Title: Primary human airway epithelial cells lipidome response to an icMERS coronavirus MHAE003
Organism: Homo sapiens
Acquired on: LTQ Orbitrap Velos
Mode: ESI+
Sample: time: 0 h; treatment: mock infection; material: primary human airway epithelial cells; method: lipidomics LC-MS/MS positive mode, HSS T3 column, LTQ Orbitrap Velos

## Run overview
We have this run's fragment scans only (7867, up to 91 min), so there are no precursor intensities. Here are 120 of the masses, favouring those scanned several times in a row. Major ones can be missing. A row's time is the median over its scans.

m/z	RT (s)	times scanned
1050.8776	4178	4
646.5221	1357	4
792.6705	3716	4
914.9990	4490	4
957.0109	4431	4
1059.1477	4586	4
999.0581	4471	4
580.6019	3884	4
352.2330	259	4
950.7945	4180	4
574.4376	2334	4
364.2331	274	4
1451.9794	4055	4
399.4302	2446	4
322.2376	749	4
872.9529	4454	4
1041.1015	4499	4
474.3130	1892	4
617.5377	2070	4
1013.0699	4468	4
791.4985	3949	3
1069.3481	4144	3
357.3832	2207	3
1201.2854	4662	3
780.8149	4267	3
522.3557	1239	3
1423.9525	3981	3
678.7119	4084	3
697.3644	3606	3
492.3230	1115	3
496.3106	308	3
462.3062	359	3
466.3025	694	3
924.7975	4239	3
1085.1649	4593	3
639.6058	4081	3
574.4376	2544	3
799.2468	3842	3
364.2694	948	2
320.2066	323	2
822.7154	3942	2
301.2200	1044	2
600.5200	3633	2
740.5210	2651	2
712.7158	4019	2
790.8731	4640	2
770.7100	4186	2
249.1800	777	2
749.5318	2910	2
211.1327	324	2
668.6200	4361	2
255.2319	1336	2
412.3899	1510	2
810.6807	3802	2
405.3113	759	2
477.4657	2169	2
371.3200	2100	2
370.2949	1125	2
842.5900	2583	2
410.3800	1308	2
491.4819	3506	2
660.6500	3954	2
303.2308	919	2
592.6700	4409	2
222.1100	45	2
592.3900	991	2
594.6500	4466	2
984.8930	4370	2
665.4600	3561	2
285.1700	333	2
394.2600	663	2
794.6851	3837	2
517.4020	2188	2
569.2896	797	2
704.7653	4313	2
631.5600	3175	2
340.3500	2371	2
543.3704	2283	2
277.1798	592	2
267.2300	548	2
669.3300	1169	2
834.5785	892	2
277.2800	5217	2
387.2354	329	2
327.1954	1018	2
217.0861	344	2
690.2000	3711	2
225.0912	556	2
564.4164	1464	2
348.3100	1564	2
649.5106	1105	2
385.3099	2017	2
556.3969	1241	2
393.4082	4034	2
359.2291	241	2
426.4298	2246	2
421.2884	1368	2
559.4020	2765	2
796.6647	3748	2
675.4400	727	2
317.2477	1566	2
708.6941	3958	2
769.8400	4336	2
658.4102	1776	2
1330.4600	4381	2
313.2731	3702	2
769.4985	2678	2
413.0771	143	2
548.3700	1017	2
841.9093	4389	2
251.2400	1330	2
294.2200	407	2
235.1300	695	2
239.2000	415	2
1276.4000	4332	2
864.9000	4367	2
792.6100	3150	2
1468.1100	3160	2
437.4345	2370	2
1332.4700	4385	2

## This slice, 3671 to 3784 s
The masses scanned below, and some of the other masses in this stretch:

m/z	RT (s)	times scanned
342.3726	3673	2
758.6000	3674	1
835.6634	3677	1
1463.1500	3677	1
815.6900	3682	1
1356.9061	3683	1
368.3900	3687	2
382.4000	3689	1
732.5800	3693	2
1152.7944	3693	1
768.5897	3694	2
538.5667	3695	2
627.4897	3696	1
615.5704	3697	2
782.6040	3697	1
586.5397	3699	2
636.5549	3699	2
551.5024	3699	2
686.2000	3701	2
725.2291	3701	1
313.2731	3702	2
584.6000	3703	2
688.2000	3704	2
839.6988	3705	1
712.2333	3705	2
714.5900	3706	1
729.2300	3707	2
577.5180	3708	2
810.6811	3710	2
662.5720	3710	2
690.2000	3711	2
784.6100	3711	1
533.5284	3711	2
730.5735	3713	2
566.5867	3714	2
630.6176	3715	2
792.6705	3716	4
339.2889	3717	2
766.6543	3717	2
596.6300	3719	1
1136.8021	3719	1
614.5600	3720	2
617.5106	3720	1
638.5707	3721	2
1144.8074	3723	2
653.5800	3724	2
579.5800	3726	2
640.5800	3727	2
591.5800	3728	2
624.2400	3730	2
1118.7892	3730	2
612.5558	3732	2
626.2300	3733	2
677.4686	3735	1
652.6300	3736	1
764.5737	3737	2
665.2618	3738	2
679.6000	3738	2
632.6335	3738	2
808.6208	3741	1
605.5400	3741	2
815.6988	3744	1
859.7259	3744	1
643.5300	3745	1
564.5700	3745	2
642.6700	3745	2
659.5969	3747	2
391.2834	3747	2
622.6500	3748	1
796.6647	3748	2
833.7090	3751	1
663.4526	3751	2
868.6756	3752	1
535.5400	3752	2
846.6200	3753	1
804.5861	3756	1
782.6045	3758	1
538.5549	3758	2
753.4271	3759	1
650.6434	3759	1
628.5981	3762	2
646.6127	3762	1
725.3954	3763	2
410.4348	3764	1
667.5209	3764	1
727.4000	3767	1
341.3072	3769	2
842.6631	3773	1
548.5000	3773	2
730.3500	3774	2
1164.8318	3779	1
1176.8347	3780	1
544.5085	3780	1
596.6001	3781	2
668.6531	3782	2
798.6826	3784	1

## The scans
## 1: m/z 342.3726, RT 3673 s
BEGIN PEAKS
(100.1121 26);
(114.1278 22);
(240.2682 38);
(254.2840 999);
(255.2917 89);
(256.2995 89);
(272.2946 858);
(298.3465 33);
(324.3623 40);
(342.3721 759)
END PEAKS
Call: The ion is C22H48NO+. A better scan would help confirm this.
Peak formulas, by exact mass:
  m/z 254.2840 C17H36N+ (C5H12O lost)
  m/z 256.2995 C17H38N+ (C5H10O lost)
  m/z 272.2946 C17H38NO+ (C5H10 lost)
  m/z 324.3623 C22H46N+ (H2O lost)
  m/z 342.3721 C22H48NO+ precursor

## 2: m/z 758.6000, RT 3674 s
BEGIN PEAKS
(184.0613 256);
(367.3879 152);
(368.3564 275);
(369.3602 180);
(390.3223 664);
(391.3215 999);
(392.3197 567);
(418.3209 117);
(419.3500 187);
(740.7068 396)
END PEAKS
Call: Tentative formulas, best first: C43H85NO7P+ 0.18.

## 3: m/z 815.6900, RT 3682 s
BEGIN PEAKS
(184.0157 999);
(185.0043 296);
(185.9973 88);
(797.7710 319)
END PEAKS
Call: A weak lead: SM 42:2;O2, C47H93N2O6P, [M+H]+. The selected precursor is its M+2 isotope peak.

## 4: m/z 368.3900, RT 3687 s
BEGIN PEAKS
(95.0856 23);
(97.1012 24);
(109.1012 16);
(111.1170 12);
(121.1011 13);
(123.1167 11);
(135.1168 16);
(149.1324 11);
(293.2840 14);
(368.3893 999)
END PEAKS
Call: By mass alone: 149.1324 C11H17+, 135.1168 C10H15+, 123.1167 C9H15+, 121.1011 C9H13+, 111.1170 C8H15+, 109.1012 C8H13+, 97.1012 C7H13+, 95.0856 C7H11+. Tentative formulas, best first: C24H50NO+ 0.31.

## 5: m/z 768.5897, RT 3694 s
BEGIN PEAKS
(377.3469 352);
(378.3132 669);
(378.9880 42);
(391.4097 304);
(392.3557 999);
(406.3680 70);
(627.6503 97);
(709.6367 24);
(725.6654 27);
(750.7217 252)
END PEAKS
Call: A weak lead: PC 36:2, C44H84NO8P, [M+H-H2O]+.
Peak formulas, by exact mass:
  m/z 406.3680 C26H48NO2+

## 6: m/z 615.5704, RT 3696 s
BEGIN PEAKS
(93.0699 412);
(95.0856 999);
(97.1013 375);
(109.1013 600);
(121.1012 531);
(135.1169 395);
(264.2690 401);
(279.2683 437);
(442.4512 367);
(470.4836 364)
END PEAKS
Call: Best ion formula, uncertain: C41H75O3+.
Structure candidates for C41H74O3 [M+H]+, most likely first:
  CCCCCC=CCC=CCCCCCCCCC1(CCCCCCCCC=CCC=CCCCCC)OCC(CCO)O1 0.38
  other 0.62
Peak formulas, by exact mass:
  m/z 93.0699 C7H9+
  m/z 95.0856 C7H11+
  m/z 97.1013 C7H13+
  m/z 109.1013 C8H13+
  m/z 121.1012 C9H13+
  m/z 135.1169 C10H15+
  m/z 279.2683 C19H35O+
  m/z 442.4512 C32H58+•
  m/z 470.4836 C34H62+•

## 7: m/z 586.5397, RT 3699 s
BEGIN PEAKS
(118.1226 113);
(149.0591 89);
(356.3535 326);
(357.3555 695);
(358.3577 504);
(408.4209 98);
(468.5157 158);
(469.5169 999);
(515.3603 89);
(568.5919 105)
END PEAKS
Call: Best ion formula, uncertain: C35H72NO5+.

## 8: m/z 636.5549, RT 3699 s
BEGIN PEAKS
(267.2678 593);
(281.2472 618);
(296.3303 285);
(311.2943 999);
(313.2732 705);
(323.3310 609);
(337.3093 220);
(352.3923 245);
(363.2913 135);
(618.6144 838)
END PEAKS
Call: Best ion formula, uncertain: C39H74NO5+.
Peak formulas, by exact mass:
  m/z 267.2678 C18H35O+
  m/z 281.2472 C18H33O2+
  m/z 296.3303 C20H42N+
  m/z 311.2943 C20H39O2+
  m/z 313.2732 C19H37O3+
  m/z 323.3310 C22H43O+
  m/z 337.3093 C22H41O2+
  m/z 352.3923 C24H50N+
  m/z 363.2913 C23H39O3+

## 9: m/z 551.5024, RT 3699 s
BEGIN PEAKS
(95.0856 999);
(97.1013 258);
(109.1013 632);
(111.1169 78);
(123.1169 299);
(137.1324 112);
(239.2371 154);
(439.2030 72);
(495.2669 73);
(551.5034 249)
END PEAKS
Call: The ion is C35H67O4+. Class: Glycerolipids.
Peak formulas, by exact mass:
  m/z 95.0856 C7H11+
  m/z 97.1013 C7H13+
  m/z 109.1013 C8H13+
  m/z 111.1169 C8H15+
  m/z 123.1169 C9H15+
  m/z 137.1324 C10H17+
  m/z 239.2371 C16H31O+
  m/z 551.5034 C35H67O4+ precursor

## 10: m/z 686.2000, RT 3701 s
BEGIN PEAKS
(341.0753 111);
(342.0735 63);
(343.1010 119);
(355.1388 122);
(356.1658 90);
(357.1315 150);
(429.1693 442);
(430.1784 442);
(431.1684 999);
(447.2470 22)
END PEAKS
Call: Likely siloxane background ion. A better scan would help confirm this.

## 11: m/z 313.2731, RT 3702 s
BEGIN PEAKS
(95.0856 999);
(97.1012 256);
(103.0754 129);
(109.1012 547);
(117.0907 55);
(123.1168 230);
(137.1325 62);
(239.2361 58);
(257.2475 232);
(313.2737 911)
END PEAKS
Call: Likely the lipid MG 16:0 (C19H38O4, [M+H-H2O]+).
Peak formulas, by exact mass:
  m/z 95.0856 C7H11+
  m/z 97.1012 C7H13+
  m/z 103.0754 C5H11O2+
  m/z 109.1012 C8H13+
  m/z 117.0907 C6H13O2+
  m/z 123.1168 C9H15+
  m/z 137.1325 C10H17+
  m/z 239.2361 C16H31O+ (C3H6O2 lost)
  m/z 257.2475 C16H33O2+ (C3H4O lost)
  m/z 313.2737 C19H37O3+ precursor

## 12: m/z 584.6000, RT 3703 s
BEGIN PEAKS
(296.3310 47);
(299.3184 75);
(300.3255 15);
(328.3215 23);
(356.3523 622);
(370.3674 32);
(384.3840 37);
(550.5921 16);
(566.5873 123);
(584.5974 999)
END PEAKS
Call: Tentative formulas, best first: C37H78NO3+ 0.72. The first would be C37H77NO3 as [M+H]+. Under C37H78NO3+: fragments: 566.5873 C37H76NO2+, 384.3840 C24H50NO2+, 370.3674 C23H48NO2+, 356.3523 C22H46NO2+, 296.3310 C20H42N+.

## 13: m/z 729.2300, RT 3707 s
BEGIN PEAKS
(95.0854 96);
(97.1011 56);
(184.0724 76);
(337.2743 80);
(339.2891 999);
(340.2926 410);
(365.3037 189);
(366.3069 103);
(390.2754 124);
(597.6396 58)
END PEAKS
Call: By mass alone: 97.1011 C7H13+, 95.0854 C7H11+.

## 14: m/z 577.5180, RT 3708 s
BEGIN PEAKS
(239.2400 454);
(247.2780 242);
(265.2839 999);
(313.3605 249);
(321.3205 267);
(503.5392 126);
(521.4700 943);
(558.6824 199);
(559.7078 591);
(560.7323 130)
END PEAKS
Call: Best ion formula, uncertain: C37H69O4+.

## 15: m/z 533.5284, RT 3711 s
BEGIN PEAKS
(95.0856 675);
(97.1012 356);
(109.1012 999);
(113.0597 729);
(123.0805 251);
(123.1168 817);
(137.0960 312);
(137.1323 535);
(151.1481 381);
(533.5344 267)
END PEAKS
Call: Ion C36H69O2+, likely [M+H]+ of C36H68O2; structure open.
Peak formulas, by exact mass:
  m/z 95.0856 C7H11+
  m/z 97.1012 C7H13+
  m/z 109.1012 C8H13+
  m/z 113.0597 C6H9O2+
  m/z 123.0805 C8H11O+
  m/z 123.1168 C9H15+
  m/z 137.0960 C9H13O+
  m/z 137.1323 C10H17+
  m/z 151.1481 C11H19+
  m/z 533.5344 C36H69O2+ precursor

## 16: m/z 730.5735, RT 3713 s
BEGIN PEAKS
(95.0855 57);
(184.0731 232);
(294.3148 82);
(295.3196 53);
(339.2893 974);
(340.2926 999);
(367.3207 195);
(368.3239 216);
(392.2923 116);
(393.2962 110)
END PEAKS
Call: The ion is C41H81NO7P+. Class: Glycerophospholipids.
Peak formulas, by exact mass:
  m/z 95.0855 C7H11+
  m/z 184.0731 C5H15NO4P+
  m/z 294.3148 C20H40N+
  m/z 339.2893 C21H39O3+
  m/z 367.3207 C23H43O3+

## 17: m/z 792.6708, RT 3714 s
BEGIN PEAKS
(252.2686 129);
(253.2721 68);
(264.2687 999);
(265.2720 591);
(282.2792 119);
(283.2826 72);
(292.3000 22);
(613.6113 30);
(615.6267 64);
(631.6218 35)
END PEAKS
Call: A weak lead: HexCer 42:2;O2, C48H91NO8, [M+H-H2O]+.
Peak formulas, by exact mass:
  m/z 252.2686 C17H34N+
  m/z 264.2687 C18H34N+
  m/z 282.2792 C18H36NO+

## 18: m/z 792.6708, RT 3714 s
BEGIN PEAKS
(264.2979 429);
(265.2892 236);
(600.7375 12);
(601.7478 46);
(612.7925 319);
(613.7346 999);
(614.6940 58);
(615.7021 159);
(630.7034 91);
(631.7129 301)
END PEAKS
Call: The ion is C48H90NO7+. A better scan would help confirm this. Much of the strong signal is not assigned to this ion.

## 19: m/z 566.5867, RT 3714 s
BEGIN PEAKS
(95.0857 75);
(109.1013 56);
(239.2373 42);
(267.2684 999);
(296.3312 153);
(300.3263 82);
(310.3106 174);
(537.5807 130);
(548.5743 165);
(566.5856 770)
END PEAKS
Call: Ion C37H76NO2+, likely [M+H]+ of C37H75NO2; structure open. A better scan would help confirm this.
Peak formulas, by exact mass:
  m/z 95.0857 C7H11+
  m/z 109.1013 C8H13+
  m/z 239.2373 C16H31O+
  m/z 267.2684 C18H35O+
  m/z 296.3312 C20H42N+
  m/z 300.3263 C19H42NO+
  m/z 310.3106 C20H40NO+
  m/z 548.5743 C37H74NO+ (H2O lost)
  m/z 566.5856 C37H76NO2+ precursor

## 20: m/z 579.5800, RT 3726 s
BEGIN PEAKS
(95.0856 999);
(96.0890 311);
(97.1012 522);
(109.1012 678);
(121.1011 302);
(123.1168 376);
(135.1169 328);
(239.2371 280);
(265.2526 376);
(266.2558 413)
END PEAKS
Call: Best ion formula, uncertain: C37H75N2O2+. This ion alone may not settle the call.
Peak formulas, by exact mass:
  m/z 95.0856 C7H11+
  m/z 97.1012 C7H13+
  m/z 109.1012 C8H13+
  m/z 121.1011 C9H13+
  m/z 123.1168 C9H15+
  m/z 135.1169 C10H15+
  m/z 239.2371 C16H31O+
  m/z 265.2526 C18H33O+

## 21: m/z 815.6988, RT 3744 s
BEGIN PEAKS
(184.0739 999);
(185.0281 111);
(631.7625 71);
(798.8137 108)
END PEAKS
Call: Ion C47H96N2O6P+, likely [M+H]+ of C47H95N2O6P; structure open. Class: Sphingolipids.
Peak formulas, by exact mass:
  m/z 184.0739 C5H15NO4P+

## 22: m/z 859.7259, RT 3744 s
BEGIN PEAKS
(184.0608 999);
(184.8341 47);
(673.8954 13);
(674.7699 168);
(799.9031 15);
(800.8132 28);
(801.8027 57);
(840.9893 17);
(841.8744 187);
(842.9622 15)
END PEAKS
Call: Likely the lipid SM 44:1;O3 (C49H99N2O7P, [M+H]+). A better scan would help confirm this.
Peak formulas, by exact mass:
  m/z 184.0608 C8H10NO4+

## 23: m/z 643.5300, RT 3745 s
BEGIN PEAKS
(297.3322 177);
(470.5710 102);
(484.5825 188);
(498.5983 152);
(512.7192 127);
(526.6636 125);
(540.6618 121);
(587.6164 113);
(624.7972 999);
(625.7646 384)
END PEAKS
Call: Best ion formula, uncertain: C39H72NaO5+. A better scan would help confirm this.

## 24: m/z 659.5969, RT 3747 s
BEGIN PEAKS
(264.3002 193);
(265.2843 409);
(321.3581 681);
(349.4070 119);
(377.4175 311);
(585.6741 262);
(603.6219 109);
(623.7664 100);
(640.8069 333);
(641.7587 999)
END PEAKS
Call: The ion is C43H79O4+. A better scan would help confirm this. Much of the strong signal is not assigned to this ion.

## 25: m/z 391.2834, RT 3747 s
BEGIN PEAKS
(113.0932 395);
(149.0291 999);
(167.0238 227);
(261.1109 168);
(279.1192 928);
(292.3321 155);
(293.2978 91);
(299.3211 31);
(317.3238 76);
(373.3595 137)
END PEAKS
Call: Best ion formula, uncertain: C24H39O4+. A better scan would help confirm this. Much of the strong signal is not assigned to this ion.

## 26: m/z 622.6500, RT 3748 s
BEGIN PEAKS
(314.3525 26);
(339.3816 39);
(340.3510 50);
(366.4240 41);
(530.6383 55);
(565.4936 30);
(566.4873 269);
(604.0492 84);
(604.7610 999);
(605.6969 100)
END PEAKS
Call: Likely inorganic or metal-containing ion. A better scan would help confirm this.

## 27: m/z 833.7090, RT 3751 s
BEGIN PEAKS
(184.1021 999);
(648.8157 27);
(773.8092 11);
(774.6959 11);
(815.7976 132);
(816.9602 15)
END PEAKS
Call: Ion C47H98N2O7P+, likely [M+H]+ of C47H97N2O7P; structure open. A better scan would help confirm this.

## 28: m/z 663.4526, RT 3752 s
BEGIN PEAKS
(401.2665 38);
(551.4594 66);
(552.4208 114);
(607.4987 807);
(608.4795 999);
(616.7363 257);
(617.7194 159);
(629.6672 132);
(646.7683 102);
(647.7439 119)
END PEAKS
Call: Best ion formula, uncertain: C42H64O4P+. A better scan would help confirm this. Much of the strong signal is not assigned to this ion.

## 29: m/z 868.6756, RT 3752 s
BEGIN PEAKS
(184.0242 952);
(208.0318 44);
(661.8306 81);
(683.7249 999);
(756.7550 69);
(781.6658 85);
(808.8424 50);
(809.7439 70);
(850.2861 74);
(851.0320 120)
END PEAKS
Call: Best ion formula, uncertain: C50H95NO8P+. A better scan would help confirm this.

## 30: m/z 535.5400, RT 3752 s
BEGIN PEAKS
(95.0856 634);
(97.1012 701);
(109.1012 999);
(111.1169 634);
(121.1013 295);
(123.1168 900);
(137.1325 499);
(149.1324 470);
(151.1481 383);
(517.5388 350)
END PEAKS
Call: By mass alone: 151.1481 C11H19+, 149.1324 C11H17+, 137.1325 C10H17+, 123.1168 C9H15+, 121.1013 C9H13+, 111.1169 C8H15+, 109.1012 C8H13+, 97.1012 C7H13+, 95.0856 C7H11+. Tentative formulas, best first: C36H71O2+ 0.28.

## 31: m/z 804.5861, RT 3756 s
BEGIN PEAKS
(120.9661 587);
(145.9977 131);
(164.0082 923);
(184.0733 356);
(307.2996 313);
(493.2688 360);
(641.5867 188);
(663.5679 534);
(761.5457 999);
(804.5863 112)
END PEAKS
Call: Best ion formula, uncertain: C45H84NNaO7P+. Class: Glycerophospholipids.
Peak formulas, by exact mass:
  m/z 145.9977 C2H6NNaO3P+
  m/z 164.0082 C2H8NNaO4P+
  m/z 307.2996 C21H39O+
  m/z 493.2688 C25H43NaO6P+
  m/z 663.5679 C43H76NaO3+
  m/z 761.5457 C43H79NaO7P+ (C2H5N lost)
  m/z 804.5863 C45H84NNaO7P+ precursor

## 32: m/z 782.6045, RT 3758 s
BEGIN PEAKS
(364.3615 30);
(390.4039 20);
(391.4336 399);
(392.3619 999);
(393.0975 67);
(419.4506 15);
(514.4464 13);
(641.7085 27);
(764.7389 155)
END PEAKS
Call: Likely the lipid PE 40:2 (C45H86NO8P, [M+H-H2O]+).

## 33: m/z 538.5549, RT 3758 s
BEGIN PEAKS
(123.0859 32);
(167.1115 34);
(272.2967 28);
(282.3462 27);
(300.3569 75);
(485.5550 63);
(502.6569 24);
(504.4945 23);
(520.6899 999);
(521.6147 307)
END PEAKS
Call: The ion is C35H72NO2+. A better scan would help confirm this. Much of the strong signal is not assigned to this ion.

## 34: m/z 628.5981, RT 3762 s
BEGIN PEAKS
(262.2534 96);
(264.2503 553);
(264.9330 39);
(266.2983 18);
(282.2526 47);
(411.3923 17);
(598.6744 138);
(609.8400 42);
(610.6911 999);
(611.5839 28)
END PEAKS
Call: The ion is C42H78NO2+. A better scan would help confirm this. Much of the strong signal is not assigned to this ion.

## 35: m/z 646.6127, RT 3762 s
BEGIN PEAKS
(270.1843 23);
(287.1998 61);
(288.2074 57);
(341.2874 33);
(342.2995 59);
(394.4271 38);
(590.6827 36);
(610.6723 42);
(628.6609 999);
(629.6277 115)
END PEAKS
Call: The ion is C42H80NO3+. A better scan would help confirm this. Much of the strong signal is not assigned to this ion.

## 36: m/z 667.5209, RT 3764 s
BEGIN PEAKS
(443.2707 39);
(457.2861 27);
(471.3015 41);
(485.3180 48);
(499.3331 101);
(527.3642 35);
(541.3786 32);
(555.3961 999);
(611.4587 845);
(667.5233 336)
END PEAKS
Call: Best ion formula, uncertain: C43H72O3P+.
Peak formulas, by exact mass:
  m/z 471.3015 C29H44O3P+
  m/z 485.3180 C30H46O3P+
  m/z 499.3331 C31H48O3P+
  m/z 555.3961 C35H56O3P+
  m/z 611.4587 C39H64O3P+ (C4H8 lost)
  m/z 667.5233 C43H72O3P+ precursor

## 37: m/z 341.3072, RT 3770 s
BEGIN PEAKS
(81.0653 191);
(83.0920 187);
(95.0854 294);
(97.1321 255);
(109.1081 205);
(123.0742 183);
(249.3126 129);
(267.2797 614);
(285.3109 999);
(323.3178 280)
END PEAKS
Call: The ion is C21H41O3+. A better scan would help confirm this. Much of the strong signal is not assigned to this ion.

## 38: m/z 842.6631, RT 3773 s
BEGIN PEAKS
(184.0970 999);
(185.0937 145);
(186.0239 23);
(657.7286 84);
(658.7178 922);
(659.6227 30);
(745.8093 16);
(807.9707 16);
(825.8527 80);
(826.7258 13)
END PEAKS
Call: Best ion formula, uncertain: C48H93NO8P+. A better scan would help confirm this.
Peak formulas, by exact mass:
  m/z 184.0970 C9H14NO3+
  m/z 185.0937 C6H18O4P+
  m/z 657.7286 C47H93+
  m/z 658.7178 C46H92N+

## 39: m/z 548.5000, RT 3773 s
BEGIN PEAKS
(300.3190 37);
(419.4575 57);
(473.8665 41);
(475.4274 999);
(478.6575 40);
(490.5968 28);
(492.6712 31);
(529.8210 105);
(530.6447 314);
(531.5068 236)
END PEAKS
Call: Best ion formula, uncertain: C35H66NO3+. A better scan would help confirm this.

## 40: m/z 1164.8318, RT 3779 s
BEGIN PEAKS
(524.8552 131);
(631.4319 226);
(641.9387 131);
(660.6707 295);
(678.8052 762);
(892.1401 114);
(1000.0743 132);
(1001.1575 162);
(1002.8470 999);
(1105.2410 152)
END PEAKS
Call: Best ion formula, uncertain: C62H118NO18+.

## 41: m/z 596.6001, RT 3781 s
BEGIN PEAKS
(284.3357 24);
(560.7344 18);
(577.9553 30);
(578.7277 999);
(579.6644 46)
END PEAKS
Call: The ion is C38H78NO3+. A better scan would help confirm this. Much of the strong signal is not assigned to this ion.

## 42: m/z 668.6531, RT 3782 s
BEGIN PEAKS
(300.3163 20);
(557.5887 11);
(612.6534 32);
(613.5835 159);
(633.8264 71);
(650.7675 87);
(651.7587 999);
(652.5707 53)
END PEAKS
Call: The ion is C42H86NO4+. A better scan would help confirm this. Much of the strong signal is not assigned to this ion.

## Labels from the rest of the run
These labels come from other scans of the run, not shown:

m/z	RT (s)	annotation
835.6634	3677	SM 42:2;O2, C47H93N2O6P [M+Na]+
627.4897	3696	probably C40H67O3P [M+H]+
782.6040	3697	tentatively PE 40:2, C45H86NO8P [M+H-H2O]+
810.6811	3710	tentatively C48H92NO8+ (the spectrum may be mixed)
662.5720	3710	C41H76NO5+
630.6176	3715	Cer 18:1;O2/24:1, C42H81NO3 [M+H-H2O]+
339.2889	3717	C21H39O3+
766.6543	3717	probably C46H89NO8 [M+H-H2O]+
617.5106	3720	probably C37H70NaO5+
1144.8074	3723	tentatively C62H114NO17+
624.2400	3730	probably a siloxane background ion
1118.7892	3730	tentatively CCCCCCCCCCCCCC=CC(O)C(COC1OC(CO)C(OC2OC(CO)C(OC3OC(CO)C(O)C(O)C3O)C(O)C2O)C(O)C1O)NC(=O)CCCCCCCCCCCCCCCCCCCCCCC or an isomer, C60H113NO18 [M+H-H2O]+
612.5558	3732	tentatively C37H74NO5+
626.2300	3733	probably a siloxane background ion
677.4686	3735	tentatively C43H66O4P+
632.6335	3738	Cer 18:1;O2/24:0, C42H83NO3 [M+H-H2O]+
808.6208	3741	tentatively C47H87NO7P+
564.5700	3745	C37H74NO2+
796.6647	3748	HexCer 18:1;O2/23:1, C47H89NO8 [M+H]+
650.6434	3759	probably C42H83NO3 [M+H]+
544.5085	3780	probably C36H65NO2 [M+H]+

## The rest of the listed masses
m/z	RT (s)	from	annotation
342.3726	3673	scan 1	probably C22H48NO+
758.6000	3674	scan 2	unlabelled
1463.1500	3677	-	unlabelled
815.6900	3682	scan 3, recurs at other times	perhaps an isotope peak of C47H94N2O6P+ (perhaps background, or a peak's tail)
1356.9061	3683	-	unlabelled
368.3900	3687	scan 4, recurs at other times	unlabelled (perhaps background, or a peak's tail)
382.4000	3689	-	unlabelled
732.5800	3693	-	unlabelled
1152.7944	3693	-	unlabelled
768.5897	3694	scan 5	tentatively PC 36:2, C44H84NO8P [M+H-H2O]+
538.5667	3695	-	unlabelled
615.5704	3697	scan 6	tentatively C41H75O3+
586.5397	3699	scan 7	tentatively C35H72NO5+
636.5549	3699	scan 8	tentatively C39H74NO5+
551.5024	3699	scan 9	C35H67O4+
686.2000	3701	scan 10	probably a siloxane background ion
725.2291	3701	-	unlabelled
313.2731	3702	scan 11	likely MG 16:0, C19H38O4 [M+H-H2O]+
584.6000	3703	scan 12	unlabelled
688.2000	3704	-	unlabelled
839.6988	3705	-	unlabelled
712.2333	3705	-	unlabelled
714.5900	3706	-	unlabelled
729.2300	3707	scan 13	unlabelled
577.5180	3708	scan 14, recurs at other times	tentatively C37H69O4+ (perhaps background, or a peak's tail)
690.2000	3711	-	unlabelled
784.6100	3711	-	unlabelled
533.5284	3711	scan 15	probably C36H68O2 [M+H]+
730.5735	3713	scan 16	C41H81NO7P+
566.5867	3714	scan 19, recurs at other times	probably C37H75NO2 [M+H]+ (perhaps background, or a peak's tail)
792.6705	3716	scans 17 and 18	tentatively HexCer 42:2;O2, C48H91NO8 [M+H-H2O]+
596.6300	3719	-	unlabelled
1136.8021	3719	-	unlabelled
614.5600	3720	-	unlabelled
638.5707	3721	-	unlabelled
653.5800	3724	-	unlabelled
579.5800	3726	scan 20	tentatively C37H75N2O2+
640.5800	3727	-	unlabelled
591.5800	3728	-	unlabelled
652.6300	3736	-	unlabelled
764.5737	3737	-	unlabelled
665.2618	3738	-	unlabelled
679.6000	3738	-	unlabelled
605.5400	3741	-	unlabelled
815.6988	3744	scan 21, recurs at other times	probably C47H95N2O6P [M+H]+ (perhaps background, or a peak's tail)
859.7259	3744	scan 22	likely SM 44:1;O3, C49H99N2O7P [M+H]+
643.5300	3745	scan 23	tentatively C39H72NaO5+
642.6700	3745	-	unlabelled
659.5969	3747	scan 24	probably C43H79O4+ (the spectrum may be mixed)
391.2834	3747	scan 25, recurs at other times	tentatively C24H39O4+ (the spectrum may be mixed) (perhaps background, or a peak's tail)
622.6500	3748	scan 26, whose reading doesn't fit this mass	unlabelled
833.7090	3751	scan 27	probably C47H97N2O7P [M+H]+
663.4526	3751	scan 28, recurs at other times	tentatively C42H64O4P+ (the spectrum may be mixed) (perhaps background, or a peak's tail)
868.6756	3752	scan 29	tentatively C50H95NO8P+
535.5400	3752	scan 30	unlabelled
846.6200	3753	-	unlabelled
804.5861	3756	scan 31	tentatively C45H84NNaO7P+
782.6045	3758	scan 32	likely PE 40:2, C45H86NO8P [M+H-H2O]+
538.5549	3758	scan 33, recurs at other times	probably C35H72NO2+ (the spectrum may be mixed) (perhaps background, or a peak's tail)
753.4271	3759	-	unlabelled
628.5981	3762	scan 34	probably C42H78NO2+ (the spectrum may be mixed)
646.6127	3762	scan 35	probably C42H80NO3+ (the spectrum may be mixed)
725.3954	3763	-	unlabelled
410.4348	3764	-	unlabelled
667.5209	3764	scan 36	tentatively C43H72O3P+
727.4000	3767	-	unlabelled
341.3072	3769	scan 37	probably C21H41O3+ (the spectrum may be mixed)
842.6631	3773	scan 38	tentatively C48H93NO8P+
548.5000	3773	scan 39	tentatively C35H66NO3+
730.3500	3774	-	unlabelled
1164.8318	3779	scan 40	tentatively C62H118NO18+
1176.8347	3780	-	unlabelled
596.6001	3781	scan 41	probably C38H78NO3+ (the spectrum may be mixed)
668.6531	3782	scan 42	probably C42H86NO4+ (the spectrum may be mixed)
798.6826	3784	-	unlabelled